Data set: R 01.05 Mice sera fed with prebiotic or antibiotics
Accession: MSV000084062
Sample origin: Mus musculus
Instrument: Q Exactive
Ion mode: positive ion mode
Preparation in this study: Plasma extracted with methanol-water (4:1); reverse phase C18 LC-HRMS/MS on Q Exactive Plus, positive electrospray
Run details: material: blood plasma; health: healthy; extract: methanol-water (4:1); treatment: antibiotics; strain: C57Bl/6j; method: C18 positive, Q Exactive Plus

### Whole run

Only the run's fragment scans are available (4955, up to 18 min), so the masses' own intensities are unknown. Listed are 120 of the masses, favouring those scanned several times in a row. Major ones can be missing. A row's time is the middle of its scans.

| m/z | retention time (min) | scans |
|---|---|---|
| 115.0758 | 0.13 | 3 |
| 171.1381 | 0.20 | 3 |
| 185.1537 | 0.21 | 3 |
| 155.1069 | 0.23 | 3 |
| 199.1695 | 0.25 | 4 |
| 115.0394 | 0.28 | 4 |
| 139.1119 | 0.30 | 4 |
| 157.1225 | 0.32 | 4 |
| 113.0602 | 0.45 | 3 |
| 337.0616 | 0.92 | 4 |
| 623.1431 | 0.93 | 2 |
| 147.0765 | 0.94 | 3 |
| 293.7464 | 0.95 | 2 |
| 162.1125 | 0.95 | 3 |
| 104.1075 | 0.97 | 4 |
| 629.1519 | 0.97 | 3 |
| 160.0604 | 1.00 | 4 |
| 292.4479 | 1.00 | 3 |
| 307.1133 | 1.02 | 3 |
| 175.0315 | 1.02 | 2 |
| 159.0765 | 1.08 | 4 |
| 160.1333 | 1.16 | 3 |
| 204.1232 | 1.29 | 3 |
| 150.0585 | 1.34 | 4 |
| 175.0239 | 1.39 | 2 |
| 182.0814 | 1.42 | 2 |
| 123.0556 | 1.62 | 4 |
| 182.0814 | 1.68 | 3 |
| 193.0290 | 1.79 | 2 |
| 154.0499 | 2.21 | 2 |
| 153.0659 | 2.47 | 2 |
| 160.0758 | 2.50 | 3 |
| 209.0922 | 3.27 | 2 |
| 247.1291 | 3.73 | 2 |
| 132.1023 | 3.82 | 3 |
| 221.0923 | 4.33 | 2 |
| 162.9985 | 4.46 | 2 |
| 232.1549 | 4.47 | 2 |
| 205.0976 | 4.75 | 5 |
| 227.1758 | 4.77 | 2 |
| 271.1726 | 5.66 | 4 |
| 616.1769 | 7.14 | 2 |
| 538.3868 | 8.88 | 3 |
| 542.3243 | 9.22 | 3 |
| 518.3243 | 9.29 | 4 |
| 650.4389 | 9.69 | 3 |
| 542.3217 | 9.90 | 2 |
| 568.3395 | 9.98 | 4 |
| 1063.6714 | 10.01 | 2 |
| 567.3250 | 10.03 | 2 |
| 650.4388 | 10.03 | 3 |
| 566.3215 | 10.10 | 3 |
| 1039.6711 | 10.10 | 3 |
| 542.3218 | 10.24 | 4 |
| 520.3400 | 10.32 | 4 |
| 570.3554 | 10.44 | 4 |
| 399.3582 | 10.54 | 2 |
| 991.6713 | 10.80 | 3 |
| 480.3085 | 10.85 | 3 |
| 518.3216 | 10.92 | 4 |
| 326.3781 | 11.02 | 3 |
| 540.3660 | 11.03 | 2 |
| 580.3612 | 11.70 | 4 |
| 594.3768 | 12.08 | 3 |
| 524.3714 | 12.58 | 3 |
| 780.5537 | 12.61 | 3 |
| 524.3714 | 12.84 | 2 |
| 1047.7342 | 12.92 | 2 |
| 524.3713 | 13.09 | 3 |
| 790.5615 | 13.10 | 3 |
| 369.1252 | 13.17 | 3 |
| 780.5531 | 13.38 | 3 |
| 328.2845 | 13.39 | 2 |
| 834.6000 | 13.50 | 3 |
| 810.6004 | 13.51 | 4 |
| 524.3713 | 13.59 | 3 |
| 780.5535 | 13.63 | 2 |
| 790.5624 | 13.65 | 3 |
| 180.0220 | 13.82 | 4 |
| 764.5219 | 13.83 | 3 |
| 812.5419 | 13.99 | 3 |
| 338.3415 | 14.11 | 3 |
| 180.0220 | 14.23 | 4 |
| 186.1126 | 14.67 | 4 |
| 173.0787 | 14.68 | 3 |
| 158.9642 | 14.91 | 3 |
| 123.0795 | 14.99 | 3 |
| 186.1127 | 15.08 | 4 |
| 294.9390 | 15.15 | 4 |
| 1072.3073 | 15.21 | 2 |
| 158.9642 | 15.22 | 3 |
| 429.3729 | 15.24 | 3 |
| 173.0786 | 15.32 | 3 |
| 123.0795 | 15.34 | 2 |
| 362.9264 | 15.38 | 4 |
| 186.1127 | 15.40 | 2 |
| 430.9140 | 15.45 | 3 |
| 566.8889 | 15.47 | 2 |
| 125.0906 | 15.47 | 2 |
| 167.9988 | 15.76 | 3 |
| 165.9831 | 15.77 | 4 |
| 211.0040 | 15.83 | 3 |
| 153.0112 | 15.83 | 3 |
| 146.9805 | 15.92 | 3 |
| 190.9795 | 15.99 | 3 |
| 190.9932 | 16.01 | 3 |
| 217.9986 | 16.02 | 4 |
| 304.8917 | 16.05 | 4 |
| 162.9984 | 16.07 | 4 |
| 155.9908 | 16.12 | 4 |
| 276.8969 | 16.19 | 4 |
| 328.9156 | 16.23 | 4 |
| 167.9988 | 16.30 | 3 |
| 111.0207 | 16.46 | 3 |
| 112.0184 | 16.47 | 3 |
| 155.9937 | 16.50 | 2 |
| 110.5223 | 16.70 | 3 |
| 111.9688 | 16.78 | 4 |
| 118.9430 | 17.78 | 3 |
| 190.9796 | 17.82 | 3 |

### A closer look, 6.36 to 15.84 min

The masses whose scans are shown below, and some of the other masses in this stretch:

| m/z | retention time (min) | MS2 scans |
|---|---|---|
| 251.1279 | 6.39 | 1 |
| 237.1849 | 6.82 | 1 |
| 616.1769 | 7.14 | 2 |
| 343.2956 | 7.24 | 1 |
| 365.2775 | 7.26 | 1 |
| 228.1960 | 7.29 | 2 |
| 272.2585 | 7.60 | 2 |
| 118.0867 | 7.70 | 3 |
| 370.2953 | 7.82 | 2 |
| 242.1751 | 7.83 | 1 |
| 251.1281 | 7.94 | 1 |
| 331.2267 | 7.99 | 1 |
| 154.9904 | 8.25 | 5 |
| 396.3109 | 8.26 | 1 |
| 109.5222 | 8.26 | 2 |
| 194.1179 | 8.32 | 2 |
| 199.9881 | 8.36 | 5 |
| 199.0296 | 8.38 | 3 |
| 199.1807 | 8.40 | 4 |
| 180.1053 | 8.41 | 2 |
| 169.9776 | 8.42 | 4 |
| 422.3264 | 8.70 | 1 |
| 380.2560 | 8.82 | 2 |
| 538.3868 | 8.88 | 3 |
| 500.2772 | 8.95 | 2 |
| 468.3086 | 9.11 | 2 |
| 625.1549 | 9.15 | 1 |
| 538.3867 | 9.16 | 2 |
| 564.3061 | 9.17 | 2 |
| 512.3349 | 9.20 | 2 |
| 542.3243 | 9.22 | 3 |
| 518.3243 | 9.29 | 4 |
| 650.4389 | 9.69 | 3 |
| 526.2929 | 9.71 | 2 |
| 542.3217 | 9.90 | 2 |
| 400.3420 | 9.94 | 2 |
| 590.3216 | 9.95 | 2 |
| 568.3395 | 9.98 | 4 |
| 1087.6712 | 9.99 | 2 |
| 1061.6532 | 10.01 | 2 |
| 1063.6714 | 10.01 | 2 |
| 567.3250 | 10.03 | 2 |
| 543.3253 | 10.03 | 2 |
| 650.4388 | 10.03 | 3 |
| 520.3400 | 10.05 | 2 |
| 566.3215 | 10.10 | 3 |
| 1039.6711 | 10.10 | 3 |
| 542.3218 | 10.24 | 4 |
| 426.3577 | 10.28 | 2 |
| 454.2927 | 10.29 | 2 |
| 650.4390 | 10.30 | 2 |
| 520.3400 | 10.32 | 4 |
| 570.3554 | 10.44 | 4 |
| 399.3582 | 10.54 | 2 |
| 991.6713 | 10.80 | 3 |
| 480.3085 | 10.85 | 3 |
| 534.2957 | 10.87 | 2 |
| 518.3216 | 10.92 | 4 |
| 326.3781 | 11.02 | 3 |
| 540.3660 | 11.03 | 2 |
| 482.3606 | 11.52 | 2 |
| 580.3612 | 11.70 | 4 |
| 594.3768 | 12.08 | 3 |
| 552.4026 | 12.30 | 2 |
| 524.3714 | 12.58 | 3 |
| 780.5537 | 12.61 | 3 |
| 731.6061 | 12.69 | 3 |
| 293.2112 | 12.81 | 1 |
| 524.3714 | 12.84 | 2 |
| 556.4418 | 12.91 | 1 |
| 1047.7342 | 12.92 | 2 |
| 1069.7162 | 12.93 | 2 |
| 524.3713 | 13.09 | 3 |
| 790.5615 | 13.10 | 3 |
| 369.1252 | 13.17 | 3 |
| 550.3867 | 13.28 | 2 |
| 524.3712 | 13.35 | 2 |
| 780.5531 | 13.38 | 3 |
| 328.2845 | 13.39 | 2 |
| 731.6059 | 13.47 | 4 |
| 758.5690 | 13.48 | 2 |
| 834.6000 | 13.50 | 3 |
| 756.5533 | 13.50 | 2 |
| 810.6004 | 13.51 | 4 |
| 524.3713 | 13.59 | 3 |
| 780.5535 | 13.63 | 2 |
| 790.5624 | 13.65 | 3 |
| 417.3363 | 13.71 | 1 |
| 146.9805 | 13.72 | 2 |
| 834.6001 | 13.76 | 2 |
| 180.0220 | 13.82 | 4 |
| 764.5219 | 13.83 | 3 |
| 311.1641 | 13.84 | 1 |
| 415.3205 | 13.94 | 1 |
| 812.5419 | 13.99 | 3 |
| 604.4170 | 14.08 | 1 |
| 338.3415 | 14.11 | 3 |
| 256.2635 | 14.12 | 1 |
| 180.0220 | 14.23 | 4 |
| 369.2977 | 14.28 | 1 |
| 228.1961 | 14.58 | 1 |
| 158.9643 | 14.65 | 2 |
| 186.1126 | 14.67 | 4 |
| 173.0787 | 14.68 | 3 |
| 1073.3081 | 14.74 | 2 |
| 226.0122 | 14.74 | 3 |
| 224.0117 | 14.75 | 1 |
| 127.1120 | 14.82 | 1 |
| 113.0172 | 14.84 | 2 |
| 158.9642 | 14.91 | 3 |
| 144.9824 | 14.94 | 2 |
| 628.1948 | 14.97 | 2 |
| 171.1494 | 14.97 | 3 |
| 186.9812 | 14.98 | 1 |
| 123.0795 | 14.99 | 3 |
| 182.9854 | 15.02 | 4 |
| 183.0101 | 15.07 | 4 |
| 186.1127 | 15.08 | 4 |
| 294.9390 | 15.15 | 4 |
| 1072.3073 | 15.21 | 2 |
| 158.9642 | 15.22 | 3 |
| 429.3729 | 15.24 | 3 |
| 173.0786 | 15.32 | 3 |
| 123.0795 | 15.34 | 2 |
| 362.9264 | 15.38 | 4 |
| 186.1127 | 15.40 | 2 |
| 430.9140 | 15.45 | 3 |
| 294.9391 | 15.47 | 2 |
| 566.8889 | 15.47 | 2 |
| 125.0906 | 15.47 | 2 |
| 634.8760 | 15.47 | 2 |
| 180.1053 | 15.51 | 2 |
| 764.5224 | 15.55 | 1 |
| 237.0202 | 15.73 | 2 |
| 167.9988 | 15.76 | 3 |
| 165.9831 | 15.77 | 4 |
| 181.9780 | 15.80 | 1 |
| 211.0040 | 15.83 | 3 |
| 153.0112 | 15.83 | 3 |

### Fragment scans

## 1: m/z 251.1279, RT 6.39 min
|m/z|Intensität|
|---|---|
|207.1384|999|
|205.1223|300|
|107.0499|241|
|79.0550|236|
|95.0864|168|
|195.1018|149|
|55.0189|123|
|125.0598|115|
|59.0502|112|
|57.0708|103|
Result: Ion formula C14H19O4+; adduct and structure open.
Peak formulas, by exact mass:
- 207.1384 = C13H19O2+ (loss of CO2)
- 205.1223 = C13H17O2+ (loss of CH2O2)
- 195.1018 = C11H15O3+ (loss of C3H4O)
- 125.0598 = C7H9O2+
- 107.0499 = C7H7O+
- 95.0864 = C7H11+
- 79.0550 = C6H7+
- 59.0502 = C3H7O+
- 57.0708 = C4H9+
- 55.0189 = C3H3O+

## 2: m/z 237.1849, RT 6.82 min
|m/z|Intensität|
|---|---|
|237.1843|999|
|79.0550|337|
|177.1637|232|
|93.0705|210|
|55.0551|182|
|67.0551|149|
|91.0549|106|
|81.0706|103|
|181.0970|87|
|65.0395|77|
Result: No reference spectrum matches. No confident formula. Losses from the precursor: C2H4O2 to 177.1637.

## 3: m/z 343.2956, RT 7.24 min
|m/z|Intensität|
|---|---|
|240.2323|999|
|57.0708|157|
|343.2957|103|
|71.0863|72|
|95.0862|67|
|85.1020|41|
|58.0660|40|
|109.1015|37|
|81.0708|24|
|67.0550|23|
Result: Ion formula C19H39N2O3+; adduct and structure open. Likely class: Carboxylic acids and derivatives.
Peak formulas, by exact mass:
- 343.2957 = C19H39N2O3+ precursor
- 240.2323 = C15H30NO+
- 95.0862 = C7H11+
- 85.1020 = C6H13+
- 71.0863 = C5H11+
- 58.0660 = C3H8N+
- 57.0708 = C4H9+

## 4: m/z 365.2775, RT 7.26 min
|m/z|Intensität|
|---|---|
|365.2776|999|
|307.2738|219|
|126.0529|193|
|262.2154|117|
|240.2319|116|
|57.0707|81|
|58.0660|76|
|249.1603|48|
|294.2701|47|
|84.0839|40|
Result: Likely Lauramidopropyl betaine, CCCCCCCCCCCC(=O)NCCC[N+](C)(C)CC(=O)[O-] or a close isomer (C19H38N2O3, [M+Na]+).
Peak formulas, by exact mass:
- 365.2776 = C19H38N2NaO3+ precursor
- 307.2738 = C17H36N2NaO+ (loss of C2H2O2)
- 262.2154 = C15H29NNaO+
- 126.0529 = C4H9NNaO2+
- 58.0660 = C3H8N+
- 57.0707 = C4H9+

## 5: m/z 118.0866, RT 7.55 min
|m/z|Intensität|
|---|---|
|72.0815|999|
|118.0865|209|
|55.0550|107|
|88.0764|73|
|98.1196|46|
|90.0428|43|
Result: Ion formula C5H12NO2+; adduct and structure open.
Peak formulas, by exact mass:
- 118.0865 = C5H12NO2+ precursor
- 88.0764 = C4H10NO+ (loss of CH2O)
- 72.0815 = C4H10N+ (loss of CH2O2)
- 55.0550 = C4H7+ (loss of CH5NO2)

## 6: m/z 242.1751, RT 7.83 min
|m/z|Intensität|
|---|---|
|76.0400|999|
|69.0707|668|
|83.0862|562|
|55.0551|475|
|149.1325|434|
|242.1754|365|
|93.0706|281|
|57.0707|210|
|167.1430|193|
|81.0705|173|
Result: Ion formula C13H24NO3+; adduct and structure open. Likely class: Carboxylic acids and derivatives.
Peak formulas, by exact mass:
- 242.1754 = C13H24NO3+ precursor
- 167.1430 = C11H19O+ (loss of C2H5NO2)
- 149.1325 = C11H17+ (loss of C2H7NO3)
- 93.0706 = C7H9+
- 83.0862 = C6H11+
- 81.0705 = C6H9+
- 76.0400 = C2H6NO2+
- 69.0707 = C5H9+
- 57.0707 = C4H9+
- 55.0551 = C4H7+

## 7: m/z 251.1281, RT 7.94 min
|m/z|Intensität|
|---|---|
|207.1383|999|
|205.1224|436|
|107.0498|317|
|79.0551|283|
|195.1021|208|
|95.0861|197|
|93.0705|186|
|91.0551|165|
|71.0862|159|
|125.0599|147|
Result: Ion formula C14H19O4+; adduct and structure open.
Peak formulas, by exact mass:
- 207.1383 = C13H19O2+ (loss of CO2)
- 205.1224 = C13H17O2+ (loss of CH2O2)
- 195.1021 = C11H15O3+ (loss of C3H4O)
- 125.0599 = C7H9O2+
- 107.0498 = C7H7O+
- 95.0861 = C7H11+
- 93.0705 = C7H9+
- 91.0551 = C7H7+
- 79.0551 = C6H7+
- 71.0862 = C5H11+

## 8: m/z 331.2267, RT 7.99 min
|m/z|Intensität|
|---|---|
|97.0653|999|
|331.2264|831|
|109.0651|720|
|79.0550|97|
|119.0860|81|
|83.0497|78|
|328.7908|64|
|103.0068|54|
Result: Level 3: C21H30O3 | [M+H]+ | 21-hydroxyprogesterone64-85-7 or isomer | CC12CCC(=O)C=C1CCC1C2CCC2(C)C(C(=O)CO)CCC12.
Peak formulas, by exact mass:
- 331.2264 = C21H31O3+ precursor
- 119.0860 = C9H11+
- 109.0651 = C7H9O+
- 97.0653 = C6H9O+
- 83.0497 = C5H7O+
- 79.0550 = C6H7+

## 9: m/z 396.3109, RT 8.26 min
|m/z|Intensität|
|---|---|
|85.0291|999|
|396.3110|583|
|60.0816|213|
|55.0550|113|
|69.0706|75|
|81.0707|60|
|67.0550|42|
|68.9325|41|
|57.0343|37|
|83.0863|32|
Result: Ion formula C23H42NO4+; adduct and structure open.
Peak formulas, by exact mass:
- 396.3110 = C23H42NO4+ precursor
- 85.0291 = C4H5O2+
- 81.0707 = C6H9+
- 69.0706 = C5H9+
- 67.0550 = C5H7+
- 60.0816 = C3H10N+
- 55.0550 = C4H7+

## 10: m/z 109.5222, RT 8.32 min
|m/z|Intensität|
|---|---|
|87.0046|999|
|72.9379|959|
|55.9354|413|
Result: Likely inorganic or metal-containing ion. A better scan would help confirm this.

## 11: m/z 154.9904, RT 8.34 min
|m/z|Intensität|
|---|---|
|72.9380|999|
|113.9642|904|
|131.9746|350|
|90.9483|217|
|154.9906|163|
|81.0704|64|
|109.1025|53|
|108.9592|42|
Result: Likely inorganic or metal-containing ion.

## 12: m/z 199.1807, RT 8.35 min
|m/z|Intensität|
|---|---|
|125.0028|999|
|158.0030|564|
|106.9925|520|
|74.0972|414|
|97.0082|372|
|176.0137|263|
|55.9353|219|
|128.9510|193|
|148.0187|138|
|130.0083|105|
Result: Best ion formula, uncertain: C11H23N2O+. A better scan would help confirm this. Some main peaks are unassigned, so the spectrum may be mixed.

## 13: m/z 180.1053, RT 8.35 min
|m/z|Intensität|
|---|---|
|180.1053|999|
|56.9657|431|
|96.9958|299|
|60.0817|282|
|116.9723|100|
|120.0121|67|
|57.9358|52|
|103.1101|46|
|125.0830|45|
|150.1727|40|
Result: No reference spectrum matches. No confident formula.

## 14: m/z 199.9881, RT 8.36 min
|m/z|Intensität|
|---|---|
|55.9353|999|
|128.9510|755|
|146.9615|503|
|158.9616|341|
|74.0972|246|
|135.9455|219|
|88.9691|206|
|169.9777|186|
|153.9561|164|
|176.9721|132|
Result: Likely inorganic or metal-containing ion.

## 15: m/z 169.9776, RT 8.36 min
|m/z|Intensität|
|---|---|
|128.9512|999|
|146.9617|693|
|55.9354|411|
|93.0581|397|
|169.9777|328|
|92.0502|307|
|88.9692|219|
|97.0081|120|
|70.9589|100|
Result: Likely inorganic or metal-containing ion.

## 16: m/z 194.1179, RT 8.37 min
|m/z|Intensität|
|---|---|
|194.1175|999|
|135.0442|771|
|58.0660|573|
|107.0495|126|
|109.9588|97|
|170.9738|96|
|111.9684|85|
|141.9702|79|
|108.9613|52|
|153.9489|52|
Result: Best ion formula, uncertain: C11H16NO2+. This spectrum alone may not be enough to confirm it.
Peak formulas, by exact mass:
- 194.1175 = C11H16NO2+ precursor
- 135.0442 = C8H7O2+ (loss of C3H9N)
- 107.0495 = C7H7O+ (loss of C4H9NO)
- 58.0660 = C3H8N+

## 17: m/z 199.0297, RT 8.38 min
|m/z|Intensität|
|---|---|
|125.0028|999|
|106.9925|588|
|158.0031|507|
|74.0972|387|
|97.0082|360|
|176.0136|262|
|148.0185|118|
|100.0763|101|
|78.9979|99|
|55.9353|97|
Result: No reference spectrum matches. No confident formula.

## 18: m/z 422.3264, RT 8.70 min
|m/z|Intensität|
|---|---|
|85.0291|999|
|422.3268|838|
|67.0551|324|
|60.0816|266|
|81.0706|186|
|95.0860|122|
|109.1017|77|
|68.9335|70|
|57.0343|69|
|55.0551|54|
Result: Ion formula C25H44NO4+; adduct and structure open.
Peak formulas, by exact mass:
- 422.3268 = C25H44NO4+ precursor
- 109.1017 = C8H13+
- 95.0860 = C7H11+
- 85.0291 = C4H5O2+
- 81.0706 = C6H9+
- 67.0551 = C5H7+
- 60.0816 = C3H10N+
- 57.0343 = C3H5O+
- 55.0551 = C4H7+

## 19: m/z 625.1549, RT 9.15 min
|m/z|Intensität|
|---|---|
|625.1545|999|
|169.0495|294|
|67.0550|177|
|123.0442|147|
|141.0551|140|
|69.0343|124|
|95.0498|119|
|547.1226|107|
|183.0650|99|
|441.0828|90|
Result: Likely formula C31H28O14 ([M+H]+, ion C31H29O14+).
Peak formulas, by exact mass:
- 625.1545 = C31H29O14+ precursor
- 441.0828 = C22H17O10+
- 169.0495 = C8H9O4+
- 141.0551 = C7H9O3+
- 123.0442 = C7H7O2+
- 95.0498 = C6H7O+
- 69.0343 = C4H5O+
- 67.0550 = C5H7+

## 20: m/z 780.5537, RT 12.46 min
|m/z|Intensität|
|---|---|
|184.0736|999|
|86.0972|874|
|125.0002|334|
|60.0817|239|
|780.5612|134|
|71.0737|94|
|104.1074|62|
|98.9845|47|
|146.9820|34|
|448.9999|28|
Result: Ion formula C44H79NO8P+; adduct and structure open.
Peak formulas, by exact mass:
- 780.5612 = C44H79NO8P+ precursor
- 184.0736 = C5H15NO4P+
- 125.0002 = C2H6O4P+
- 104.1074 = C5H14NO+
- 98.9845 = H4O4P+
- 86.0972 = C5H12N+
- 60.0817 = C3H10N+

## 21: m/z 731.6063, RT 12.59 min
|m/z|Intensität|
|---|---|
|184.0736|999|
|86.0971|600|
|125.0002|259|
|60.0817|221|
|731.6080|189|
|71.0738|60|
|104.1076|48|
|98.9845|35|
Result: Level 3: SM 36:1;O2 | C41H83N2O6P | [M+H]+.
Peak formulas, by exact mass:
- 731.6080 = C41H84N2O6P+ precursor
- 184.0736 = C5H15NO4P+
- 125.0002 = C2H6O4P+
- 104.1076 = C5H14NO+
- 86.0971 = C5H12N+
- 60.0817 = C3H10N+

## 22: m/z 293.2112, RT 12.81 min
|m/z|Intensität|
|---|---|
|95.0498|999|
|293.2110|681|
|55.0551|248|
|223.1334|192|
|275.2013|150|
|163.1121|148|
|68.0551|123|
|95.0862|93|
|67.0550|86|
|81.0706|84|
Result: Ion formula C18H29O3+; adduct and structure open.
Peak formulas, by exact mass:
- 293.2110 = C18H29O3+ precursor
- 275.2013 = C18H27O2+ (loss of H2O)
- 223.1334 = C13H19O3+ (loss of C5H10)
- 163.1121 = C11H15O+
- 95.0862 = C7H11+
- 95.0498 = C6H7O+
- 81.0706 = C6H9+
- 67.0550 = C5H7+
- 55.0551 = C4H7+

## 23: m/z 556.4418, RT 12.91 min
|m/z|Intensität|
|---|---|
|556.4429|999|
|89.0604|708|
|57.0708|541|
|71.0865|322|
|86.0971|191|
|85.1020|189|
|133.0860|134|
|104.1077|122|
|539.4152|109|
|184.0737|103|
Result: Ion formula C28H62NO9+; adduct and structure open. Likely class: Organooxygen compounds.
Peak formulas, by exact mass:
- 556.4429 = C28H62NO9+ precursor
- 133.0860 = C6H13O3+
- 89.0604 = C4H9O2+
- 85.1020 = C6H13+
- 71.0865 = C5H11+
- 57.0708 = C4H9+

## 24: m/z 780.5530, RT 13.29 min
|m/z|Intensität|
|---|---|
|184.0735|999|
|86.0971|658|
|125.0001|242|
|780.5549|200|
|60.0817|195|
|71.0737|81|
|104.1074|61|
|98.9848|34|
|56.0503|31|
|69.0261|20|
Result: PC 36:5, C44H78NO8P, [M+H]+; phosphatidylcholine by its class-specific fragments.
Peak formulas, by exact mass:
- 780.5549 = C44H79NO8P+ precursor
- 184.0735 = C5H15NO4P+
- 125.0001 = C2H6O4P+
- 104.1074 = C5H14NO+
- 86.0971 = C5H12N+
- 60.0817 = C3H10N+

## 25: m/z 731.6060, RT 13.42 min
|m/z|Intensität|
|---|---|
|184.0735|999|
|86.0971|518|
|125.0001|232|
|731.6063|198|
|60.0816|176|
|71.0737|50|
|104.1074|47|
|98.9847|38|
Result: sphingomyelin; SM 36:1;O2; C41H83N2O6P; [M+H]+.
Peak formulas, by exact mass:
- 731.6063 = C41H84N2O6P+ precursor
- 184.0735 = C5H15NO4P+
- 125.0001 = C2H6O4P+
- 104.1074 = C5H14NO+
- 86.0971 = C5H12N+
- 60.0816 = C3H10N+

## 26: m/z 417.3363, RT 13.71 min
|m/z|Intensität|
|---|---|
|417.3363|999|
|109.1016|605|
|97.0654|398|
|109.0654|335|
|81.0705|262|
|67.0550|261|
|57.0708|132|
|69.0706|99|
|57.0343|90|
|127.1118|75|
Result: Likely formula C27H44O3 ([M+H]+, ion C27H45O3+).
Peak formulas, by exact mass:
- 417.3363 = C27H45O3+ precursor
- 127.1118 = C8H15O+
- 109.1016 = C8H13+
- 109.0654 = C7H9O+
- 97.0654 = C6H9O+
- 81.0705 = C6H9+
- 69.0706 = C5H9+
- 67.0550 = C5H7+
- 57.0708 = C4H9+
- 57.0343 = C3H5O+
Ranked candidates for C27H44O3 [M+H]+:
- 0.31 20,22-Dihydroxycholest-4-en-3-one, CC(C)CCC(O)C(C)(O)C1CCC2C3CCC4=CC(=O)CCC4(C)C3CCC21C
- 0.09 CC(C(O)CCC(C)(C)O)C1CCC2C3CCC4=CC(=O)CCC4(C)C3CCC12C
- 0.08 CC(C)CC(O)CC(C)(O)C1CCC2C3CCC4=CC(=O)CCC4(C)C3CCC21C
- 0.04 stachsterol, CC(C)(O)CCCC(C)(O)C1CCC2C3CCC4=CC(=O)CCC4(C)C3CCC21C
- 0.48 something else

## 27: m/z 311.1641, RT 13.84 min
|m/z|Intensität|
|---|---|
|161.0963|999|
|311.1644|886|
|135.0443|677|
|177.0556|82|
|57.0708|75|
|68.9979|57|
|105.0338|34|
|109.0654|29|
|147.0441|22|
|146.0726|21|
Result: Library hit: Avobenzone; C20H22O3; [M+H]+; COc1ccc(C(=O)CC(=O)c2ccc(C(C)(C)C)cc2)cc1.
Peak formulas, by exact mass:
- 311.1644 = C20H23O3+ precursor
- 177.0556 = C10H9O3+ from *C(=O)CC(=O)c1ccc(OC)cc1
- 161.0963 = C11H13O+ from *C(=O)c1ccc(C(C)(C)C)cc1
- 147.0441 = C9H7O2+
- 135.0443 = C8H7O2+ methylenedioxybenzyl or methoxybenzoyl
- 109.0654 = C7H9O+ from *c1ccc(OC)cc1
- 105.0338 = C7H5O+ benzoyl
- 68.9979 = C3HO2+
- 57.0708 = C4H9+ from *C(C)(C)C

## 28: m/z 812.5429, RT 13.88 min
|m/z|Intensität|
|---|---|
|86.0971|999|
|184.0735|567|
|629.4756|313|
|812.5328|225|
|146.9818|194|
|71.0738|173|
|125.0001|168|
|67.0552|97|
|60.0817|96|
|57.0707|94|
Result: Ion formula C44H79NO10P+; adduct and structure open.
Peak formulas, by exact mass:
- 184.0735 = C5H15NO4P+
- 125.0001 = C2H6O4P+
- 86.0971 = C5H12N+
- 67.0552 = C5H7+
- 60.0817 = C3H10N+
- 57.0707 = C4H9+

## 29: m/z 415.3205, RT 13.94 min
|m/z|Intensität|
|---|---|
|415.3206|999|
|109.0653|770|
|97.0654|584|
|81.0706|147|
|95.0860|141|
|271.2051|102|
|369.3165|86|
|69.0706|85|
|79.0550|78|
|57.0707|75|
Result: Ion formula C27H43O3+; adduct and structure open.
Peak formulas, by exact mass:
- 415.3206 = C27H43O3+ precursor
- 369.3165 = C26H41O+ (loss of CH2O2)
- 109.0653 = C7H9O+
- 97.0654 = C6H9O+
- 95.0860 = C7H11+
- 81.0706 = C6H9+
- 79.0550 = C6H7+
- 69.0706 = C5H9+
- 57.0707 = C4H9+

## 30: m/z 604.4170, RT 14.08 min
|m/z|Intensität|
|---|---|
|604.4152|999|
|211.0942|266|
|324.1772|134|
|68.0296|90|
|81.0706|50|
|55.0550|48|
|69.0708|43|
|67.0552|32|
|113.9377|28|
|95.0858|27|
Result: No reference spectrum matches. No confident formula.

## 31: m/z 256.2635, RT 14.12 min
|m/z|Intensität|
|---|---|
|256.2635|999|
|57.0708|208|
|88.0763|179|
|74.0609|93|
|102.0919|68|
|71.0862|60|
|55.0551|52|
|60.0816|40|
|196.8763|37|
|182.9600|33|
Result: Likely formula C16H33NO ([M+H]+, ion C16H34NO+).
Peak formulas, by exact mass:
- 256.2635 = C16H34NO+ precursor
- 102.0919 = C5H12NO+
- 88.0763 = C4H10NO+
- 74.0609 = C3H8NO+
- 71.0862 = C5H11+
- 60.0816 = C3H10N+
- 57.0708 = C4H9+
- 55.0551 = C4H7+
Ranked candidates for C16H33NO [M+H]+:
- 0.44 Palmitamide, CCCCCCCCCCCCCCCC(N)=O
- 0.56 something else

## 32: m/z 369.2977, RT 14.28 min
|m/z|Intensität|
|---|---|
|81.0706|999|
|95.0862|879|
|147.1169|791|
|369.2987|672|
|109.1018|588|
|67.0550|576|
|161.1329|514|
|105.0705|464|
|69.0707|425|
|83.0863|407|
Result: Likely formula C20H42O4 ([M+Na]+, ion C20H42NaO4+). Another ion of the same compound would help confirm this.
Peak formulas, by exact mass:
- 369.2987 = C20H42NaO4+ precursor
- 161.1329 = C12H17+
- 147.1169 = C11H15+
- 109.1018 = C8H13+
- 105.0705 = C8H9+
- 95.0862 = C7H11+
- 83.0863 = C6H11+
- 81.0706 = C6H9+
- 69.0707 = C5H9+
- 67.0550 = C5H7+

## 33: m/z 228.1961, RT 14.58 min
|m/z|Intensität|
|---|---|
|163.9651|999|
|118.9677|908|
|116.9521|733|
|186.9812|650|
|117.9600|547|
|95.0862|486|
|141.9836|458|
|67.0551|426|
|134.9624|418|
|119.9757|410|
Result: Ion formula C13H26NO2+; adduct and structure open. A better scan would help confirm this. Some main peaks are unassigned, so the spectrum may be mixed.

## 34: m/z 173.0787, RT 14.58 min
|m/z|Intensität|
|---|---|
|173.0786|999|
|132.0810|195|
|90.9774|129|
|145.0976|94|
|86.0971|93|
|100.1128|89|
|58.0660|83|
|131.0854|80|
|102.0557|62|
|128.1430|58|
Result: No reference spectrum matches. No confident formula.

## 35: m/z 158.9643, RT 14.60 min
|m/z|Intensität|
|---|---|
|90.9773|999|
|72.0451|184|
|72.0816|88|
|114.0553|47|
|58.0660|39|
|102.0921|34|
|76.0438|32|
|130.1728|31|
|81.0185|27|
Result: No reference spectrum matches. No confident formula.

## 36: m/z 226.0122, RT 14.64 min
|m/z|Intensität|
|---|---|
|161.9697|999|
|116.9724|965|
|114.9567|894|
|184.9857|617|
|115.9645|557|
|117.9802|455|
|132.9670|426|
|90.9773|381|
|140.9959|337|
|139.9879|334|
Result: Likely inorganic or metal-containing ion.

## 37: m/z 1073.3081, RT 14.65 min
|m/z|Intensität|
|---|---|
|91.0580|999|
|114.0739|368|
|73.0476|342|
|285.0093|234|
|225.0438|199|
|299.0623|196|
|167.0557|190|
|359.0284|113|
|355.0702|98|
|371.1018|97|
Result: Likely siloxane background ion. A better scan would help confirm this.

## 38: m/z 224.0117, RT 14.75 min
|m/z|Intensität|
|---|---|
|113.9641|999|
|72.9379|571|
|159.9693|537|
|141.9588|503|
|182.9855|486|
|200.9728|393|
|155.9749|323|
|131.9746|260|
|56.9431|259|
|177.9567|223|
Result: Likely inorganic or metal-containing ion.

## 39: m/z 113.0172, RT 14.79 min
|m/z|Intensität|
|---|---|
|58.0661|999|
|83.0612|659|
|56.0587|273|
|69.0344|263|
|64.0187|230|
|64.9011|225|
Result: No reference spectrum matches. No confident formula.

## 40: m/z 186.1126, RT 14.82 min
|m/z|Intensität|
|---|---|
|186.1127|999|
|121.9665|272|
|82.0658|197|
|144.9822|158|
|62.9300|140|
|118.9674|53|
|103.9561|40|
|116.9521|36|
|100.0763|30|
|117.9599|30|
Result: Likely inorganic or metal-containing ion. A better scan would help confirm this.

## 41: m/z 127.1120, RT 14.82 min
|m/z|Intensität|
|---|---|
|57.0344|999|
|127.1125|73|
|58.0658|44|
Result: Best ion formula, uncertain: C8H15O+. A better scan would help confirm this.
Peak formulas, by exact mass:
- 127.1125 = C8H15O+ precursor
- 57.0344 = C3H5O+ (loss of C5H10)

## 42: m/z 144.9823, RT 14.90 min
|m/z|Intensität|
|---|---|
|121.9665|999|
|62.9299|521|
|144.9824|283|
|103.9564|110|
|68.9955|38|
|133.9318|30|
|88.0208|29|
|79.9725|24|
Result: Likely inorganic or metal-containing ion.

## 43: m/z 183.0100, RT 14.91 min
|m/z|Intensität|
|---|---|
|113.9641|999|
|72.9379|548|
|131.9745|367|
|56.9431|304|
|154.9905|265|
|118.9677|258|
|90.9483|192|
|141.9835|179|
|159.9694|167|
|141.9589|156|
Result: Likely inorganic or metal-containing ion.

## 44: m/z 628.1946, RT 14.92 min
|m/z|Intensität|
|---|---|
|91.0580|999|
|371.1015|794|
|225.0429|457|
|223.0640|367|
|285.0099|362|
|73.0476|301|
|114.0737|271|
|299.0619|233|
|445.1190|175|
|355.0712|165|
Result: Likely siloxane background ion.

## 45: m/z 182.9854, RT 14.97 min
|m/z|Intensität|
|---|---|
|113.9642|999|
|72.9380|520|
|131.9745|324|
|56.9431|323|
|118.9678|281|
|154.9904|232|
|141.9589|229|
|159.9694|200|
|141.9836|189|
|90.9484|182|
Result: Likely inorganic or metal-containing ion.

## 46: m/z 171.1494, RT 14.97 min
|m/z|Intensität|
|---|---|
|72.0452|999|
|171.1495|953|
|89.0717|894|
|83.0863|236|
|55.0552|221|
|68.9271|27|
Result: Likely formula C9H18N2O ([M+H]+, ion C9H19N2O+).
Peak formulas, by exact mass:
- 171.1495 = C9H19N2O+ precursor
- 89.0717 = C3H9N2O+ (loss of C6H10)
- 83.0863 = C6H11+ (loss of C3H8N2O)
- 72.0452 = C3H6NO+ (loss of C6H13N)
- 55.0552 = C4H7+
Ranked candidates for C9H18N2O [M+H]+:
- 0.28 3-Cyclohexyl-1,1-dimethylurea, CN(C)C(=O)NC1CCCCC1
- 0.72 something else

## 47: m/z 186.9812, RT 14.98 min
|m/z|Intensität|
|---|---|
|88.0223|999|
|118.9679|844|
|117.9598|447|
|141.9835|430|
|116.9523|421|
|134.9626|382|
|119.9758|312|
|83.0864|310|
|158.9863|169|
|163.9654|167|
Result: Likely inorganic or metal-containing ion.

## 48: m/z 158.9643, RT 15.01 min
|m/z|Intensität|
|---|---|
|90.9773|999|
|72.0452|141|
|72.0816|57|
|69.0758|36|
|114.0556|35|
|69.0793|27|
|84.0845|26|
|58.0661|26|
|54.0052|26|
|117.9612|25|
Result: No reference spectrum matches. No confident formula.

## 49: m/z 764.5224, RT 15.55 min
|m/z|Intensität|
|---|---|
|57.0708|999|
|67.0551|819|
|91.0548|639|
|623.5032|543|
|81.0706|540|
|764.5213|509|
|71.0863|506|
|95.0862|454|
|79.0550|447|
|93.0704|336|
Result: Level 3: PE 38:6 | C43H74NO8P | [M+H]+. Only the total of carbons and double bonds is known.
Peak formulas, by exact mass:
- 764.5213 = C43H75NO8P+ precursor
- 95.0862 = C7H11+
- 93.0704 = C7H9+
- 91.0548 = C7H7+
- 81.0706 = C6H9+
- 79.0550 = C6H7+
- 71.0863 = C5H11+
- 67.0551 = C5H7+
- 57.0708 = C4H9+

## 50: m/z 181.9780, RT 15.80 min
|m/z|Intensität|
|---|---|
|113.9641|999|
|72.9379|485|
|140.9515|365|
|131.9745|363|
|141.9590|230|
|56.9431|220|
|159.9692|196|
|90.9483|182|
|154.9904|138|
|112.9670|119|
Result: Likely inorganic or metal-containing ion.

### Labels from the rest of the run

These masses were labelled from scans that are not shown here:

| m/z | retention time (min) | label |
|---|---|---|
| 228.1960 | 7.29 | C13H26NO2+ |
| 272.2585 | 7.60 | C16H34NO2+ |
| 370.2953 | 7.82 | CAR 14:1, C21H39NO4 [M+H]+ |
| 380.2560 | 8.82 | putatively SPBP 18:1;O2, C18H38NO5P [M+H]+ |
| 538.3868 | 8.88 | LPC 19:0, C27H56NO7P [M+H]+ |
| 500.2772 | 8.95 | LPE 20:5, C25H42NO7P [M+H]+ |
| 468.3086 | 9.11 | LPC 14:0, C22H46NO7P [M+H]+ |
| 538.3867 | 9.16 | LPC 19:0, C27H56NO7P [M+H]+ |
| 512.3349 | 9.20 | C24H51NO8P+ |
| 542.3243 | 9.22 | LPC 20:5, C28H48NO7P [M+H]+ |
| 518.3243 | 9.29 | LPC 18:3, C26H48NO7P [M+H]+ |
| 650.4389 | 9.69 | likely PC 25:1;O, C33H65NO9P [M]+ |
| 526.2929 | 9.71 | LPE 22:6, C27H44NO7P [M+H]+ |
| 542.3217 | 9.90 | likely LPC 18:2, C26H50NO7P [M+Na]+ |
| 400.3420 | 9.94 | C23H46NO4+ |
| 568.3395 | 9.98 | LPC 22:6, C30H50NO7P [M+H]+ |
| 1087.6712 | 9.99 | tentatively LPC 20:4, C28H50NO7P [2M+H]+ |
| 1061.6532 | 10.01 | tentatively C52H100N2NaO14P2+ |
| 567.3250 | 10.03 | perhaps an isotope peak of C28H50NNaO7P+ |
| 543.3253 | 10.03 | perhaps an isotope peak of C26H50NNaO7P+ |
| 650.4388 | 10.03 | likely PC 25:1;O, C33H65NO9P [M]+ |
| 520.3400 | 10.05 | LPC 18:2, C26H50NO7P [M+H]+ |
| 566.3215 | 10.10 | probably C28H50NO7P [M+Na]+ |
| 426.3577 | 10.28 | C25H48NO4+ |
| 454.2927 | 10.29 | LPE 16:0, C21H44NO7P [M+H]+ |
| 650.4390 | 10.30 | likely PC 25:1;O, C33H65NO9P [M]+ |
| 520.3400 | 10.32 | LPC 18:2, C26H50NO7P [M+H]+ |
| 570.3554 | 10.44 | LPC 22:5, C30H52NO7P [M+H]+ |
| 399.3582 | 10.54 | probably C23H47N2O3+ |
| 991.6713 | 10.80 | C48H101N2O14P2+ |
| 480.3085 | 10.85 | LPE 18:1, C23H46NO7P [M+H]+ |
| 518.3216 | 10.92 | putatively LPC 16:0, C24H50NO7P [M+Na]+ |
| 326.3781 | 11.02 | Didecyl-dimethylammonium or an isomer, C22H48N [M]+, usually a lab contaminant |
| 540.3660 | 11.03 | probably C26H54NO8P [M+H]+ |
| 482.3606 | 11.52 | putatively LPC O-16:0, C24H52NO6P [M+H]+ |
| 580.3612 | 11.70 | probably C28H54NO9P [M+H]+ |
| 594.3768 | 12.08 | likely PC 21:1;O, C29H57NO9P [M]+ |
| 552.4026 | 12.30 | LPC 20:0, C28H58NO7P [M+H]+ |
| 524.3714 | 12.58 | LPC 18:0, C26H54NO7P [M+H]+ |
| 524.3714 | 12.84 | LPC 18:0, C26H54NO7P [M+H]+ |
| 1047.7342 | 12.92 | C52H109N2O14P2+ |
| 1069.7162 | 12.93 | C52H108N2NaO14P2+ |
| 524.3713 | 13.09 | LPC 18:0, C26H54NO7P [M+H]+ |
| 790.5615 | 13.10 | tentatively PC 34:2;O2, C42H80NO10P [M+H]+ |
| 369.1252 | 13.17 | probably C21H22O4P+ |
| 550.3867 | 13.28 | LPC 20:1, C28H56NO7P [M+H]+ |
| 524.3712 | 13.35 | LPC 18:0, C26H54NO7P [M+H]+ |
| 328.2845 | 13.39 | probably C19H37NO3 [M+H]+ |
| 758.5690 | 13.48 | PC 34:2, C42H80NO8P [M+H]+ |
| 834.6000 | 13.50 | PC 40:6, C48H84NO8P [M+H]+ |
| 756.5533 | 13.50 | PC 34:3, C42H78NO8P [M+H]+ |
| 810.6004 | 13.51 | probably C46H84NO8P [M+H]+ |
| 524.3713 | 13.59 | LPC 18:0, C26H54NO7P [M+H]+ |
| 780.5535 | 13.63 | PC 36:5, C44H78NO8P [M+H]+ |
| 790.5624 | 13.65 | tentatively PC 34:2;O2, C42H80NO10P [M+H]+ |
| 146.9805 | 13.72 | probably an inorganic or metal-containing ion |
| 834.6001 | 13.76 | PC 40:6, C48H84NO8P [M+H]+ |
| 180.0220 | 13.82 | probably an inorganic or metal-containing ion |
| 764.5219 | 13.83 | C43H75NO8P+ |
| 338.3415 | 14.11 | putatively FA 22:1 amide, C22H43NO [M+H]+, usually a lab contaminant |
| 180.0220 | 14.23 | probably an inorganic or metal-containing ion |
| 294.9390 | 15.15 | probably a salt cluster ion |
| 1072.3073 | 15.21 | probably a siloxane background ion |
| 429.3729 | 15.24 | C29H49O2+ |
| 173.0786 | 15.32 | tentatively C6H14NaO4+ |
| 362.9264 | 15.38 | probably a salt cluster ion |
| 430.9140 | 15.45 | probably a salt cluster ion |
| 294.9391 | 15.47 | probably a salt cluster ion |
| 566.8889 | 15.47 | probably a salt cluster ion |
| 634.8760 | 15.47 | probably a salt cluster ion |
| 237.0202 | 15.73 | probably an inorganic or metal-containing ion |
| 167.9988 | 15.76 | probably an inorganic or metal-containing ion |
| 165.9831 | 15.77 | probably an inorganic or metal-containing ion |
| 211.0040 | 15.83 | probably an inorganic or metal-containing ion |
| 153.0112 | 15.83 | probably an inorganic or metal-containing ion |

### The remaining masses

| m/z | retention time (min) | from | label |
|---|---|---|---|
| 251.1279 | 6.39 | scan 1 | C14H19O4+ |
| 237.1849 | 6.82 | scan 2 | not assigned |
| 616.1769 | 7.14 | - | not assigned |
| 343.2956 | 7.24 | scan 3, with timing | probably [M+H]+ of the molecule that gives 365.2775 (likely Lauramidopropyl betaine or an isomer), usually a lab contaminant |
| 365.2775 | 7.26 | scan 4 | likely Lauramidopropyl betaine or an isomer, C19H38N2O3 [M+Na]+, usually a lab contaminant |
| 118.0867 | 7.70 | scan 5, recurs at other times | C5H12NO2+ (perhaps background, or a peak's tail) |
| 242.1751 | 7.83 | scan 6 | C13H24NO3+ |
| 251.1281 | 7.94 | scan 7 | C14H19O4+ |
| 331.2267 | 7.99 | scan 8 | tentatively 21-hydroxyprogesterone64-85-7 or an isomer, C21H30O3 [M+H]+ |
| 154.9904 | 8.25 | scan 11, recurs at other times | probably an inorganic or metal-containing ion (perhaps background, or a peak's tail) |
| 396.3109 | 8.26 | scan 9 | C23H42NO4+ |
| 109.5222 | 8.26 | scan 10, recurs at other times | probably an inorganic or metal-containing ion (perhaps background, or a peak's tail) |
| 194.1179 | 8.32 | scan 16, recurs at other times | tentatively C11H16NO2+ (perhaps background, or a peak's tail) |
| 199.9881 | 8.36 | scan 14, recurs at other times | probably an inorganic or metal-containing ion (perhaps background, or a peak's tail) |
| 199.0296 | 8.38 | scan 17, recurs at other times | not assigned (perhaps background, or a peak's tail) |
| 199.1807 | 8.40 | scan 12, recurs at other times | tentatively C11H23N2O+ (the spectrum may be mixed) (perhaps background, or a peak's tail) |
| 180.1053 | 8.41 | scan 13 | not assigned |
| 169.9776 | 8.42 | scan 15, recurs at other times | probably an inorganic or metal-containing ion (perhaps background, or a peak's tail) |
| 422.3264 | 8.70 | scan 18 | C25H44NO4+ |
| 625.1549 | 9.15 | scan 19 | probably C31H28O14 [M+H]+ |
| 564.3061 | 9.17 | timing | probably [M+Na]+ of the molecule that gives 542.3243 (LPC 20:5) |
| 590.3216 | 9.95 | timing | probably [M+Na]+ of the molecule that gives 568.3395 (LPC 22:6) |
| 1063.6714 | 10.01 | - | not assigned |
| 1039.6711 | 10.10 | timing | probably [2M+H]+ of the molecule that gives 520.3400 (LPC 18:2) |
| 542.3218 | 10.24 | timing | probably [M+Na]+ of the molecule that gives 520.3400 (LPC 18:2) |
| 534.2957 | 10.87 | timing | probably [M+K]+ of the molecule that gives 518.3216 (putatively LPC 16:0) |
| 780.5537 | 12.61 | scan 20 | C44H79NO8P+ |
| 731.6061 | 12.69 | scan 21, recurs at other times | SM 36:1;O2, C41H83N2O6P [M+H]+ (perhaps background, or a peak's tail) |
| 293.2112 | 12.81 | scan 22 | C18H29O3+ |
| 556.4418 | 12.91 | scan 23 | C28H62NO9+ |
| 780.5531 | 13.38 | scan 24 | PC 36:5, C44H78NO8P [M+H]+ |
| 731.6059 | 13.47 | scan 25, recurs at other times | SM 36:1;O2, C41H83N2O6P [M+H]+ (perhaps background, or a peak's tail) |
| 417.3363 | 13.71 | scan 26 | probably C27H44O3 [M+H]+ |
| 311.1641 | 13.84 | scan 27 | putatively Avobenzone, C20H22O3 [M+H]+ |
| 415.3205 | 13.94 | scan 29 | C27H43O3+ |
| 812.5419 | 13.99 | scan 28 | C44H79NO10P+ |
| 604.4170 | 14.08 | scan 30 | not assigned |
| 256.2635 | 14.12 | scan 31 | probably C16H33NO [M+H]+ |
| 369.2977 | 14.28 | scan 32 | probably C20H42O4 [M+Na]+ |
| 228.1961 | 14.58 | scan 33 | probably C13H26NO2+ (the spectrum may be mixed) |
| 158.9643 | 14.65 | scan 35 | not assigned |
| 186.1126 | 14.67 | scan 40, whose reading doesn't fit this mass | not assigned |
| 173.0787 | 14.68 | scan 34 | not assigned |
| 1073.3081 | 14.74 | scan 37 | probably a siloxane background ion |
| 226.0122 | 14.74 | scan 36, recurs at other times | probably an inorganic or metal-containing ion (perhaps background, or a peak's tail) |
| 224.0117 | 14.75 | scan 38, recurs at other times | probably an inorganic or metal-containing ion (perhaps background, or a peak's tail) |
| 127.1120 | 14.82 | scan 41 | tentatively C8H15O+ |
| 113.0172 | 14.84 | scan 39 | not assigned |
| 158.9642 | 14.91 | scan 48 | not assigned |
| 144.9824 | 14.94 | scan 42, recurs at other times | probably an inorganic or metal-containing ion (perhaps background, or a peak's tail) |
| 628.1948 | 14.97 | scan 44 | probably a siloxane background ion |
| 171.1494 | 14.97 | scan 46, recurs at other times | probably C9H18N2O [M+H]+ (perhaps background, or a peak's tail) |
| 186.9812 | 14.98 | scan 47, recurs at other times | probably an inorganic or metal-containing ion (perhaps background, or a peak's tail) |
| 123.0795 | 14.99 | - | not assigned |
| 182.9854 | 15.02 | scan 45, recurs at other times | probably an inorganic or metal-containing ion (perhaps background, or a peak's tail) |
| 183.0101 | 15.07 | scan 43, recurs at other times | probably an inorganic or metal-containing ion (perhaps background, or a peak's tail) |
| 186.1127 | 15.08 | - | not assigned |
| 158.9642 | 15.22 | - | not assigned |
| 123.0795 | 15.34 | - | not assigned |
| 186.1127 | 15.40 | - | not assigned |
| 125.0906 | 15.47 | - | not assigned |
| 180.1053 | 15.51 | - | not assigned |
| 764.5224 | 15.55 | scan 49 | PE 38:6, C43H74NO8P [M+H]+ |
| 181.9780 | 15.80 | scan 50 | probably an inorganic or metal-containing ion |

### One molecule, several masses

- At 7.26 min, 2 masses probably come from one molecule, likely Lauramidopropyl betaine or an isomer (C19H38N2O3), usually a lab contaminant: 365.2775 [M+Na]+ and 343.2956 [M+H]+.
- At 9.22 min, 2 masses probably come from one molecule, LPC 20:5 (C28H48NO7P): 542.3243 [M+H]+ and 564.3061 [M+Na]+.
- At 9.98 min, 2 masses probably come from one molecule, LPC 22:6 (C30H50NO7P): 568.3395 [M+H]+ and 590.3216 [M+Na]+.
- At 10.05 min, 2 masses probably come from one molecule, LPC 18:2 (C26H50NO7P): 520.3400 [M+H]+ and 1039.6711 [2M+H]+.
- At 10.32 min, 2 masses probably come from one molecule, LPC 18:2 (C26H50NO7P): 520.3400 [M+H]+ and 542.3218 [M+Na]+.
- At 10.92 min, 2 masses probably come from one molecule, putatively LPC 16:0 (C24H50NO7P): 518.3216 [M+Na]+ and 534.2957 [M+K]+.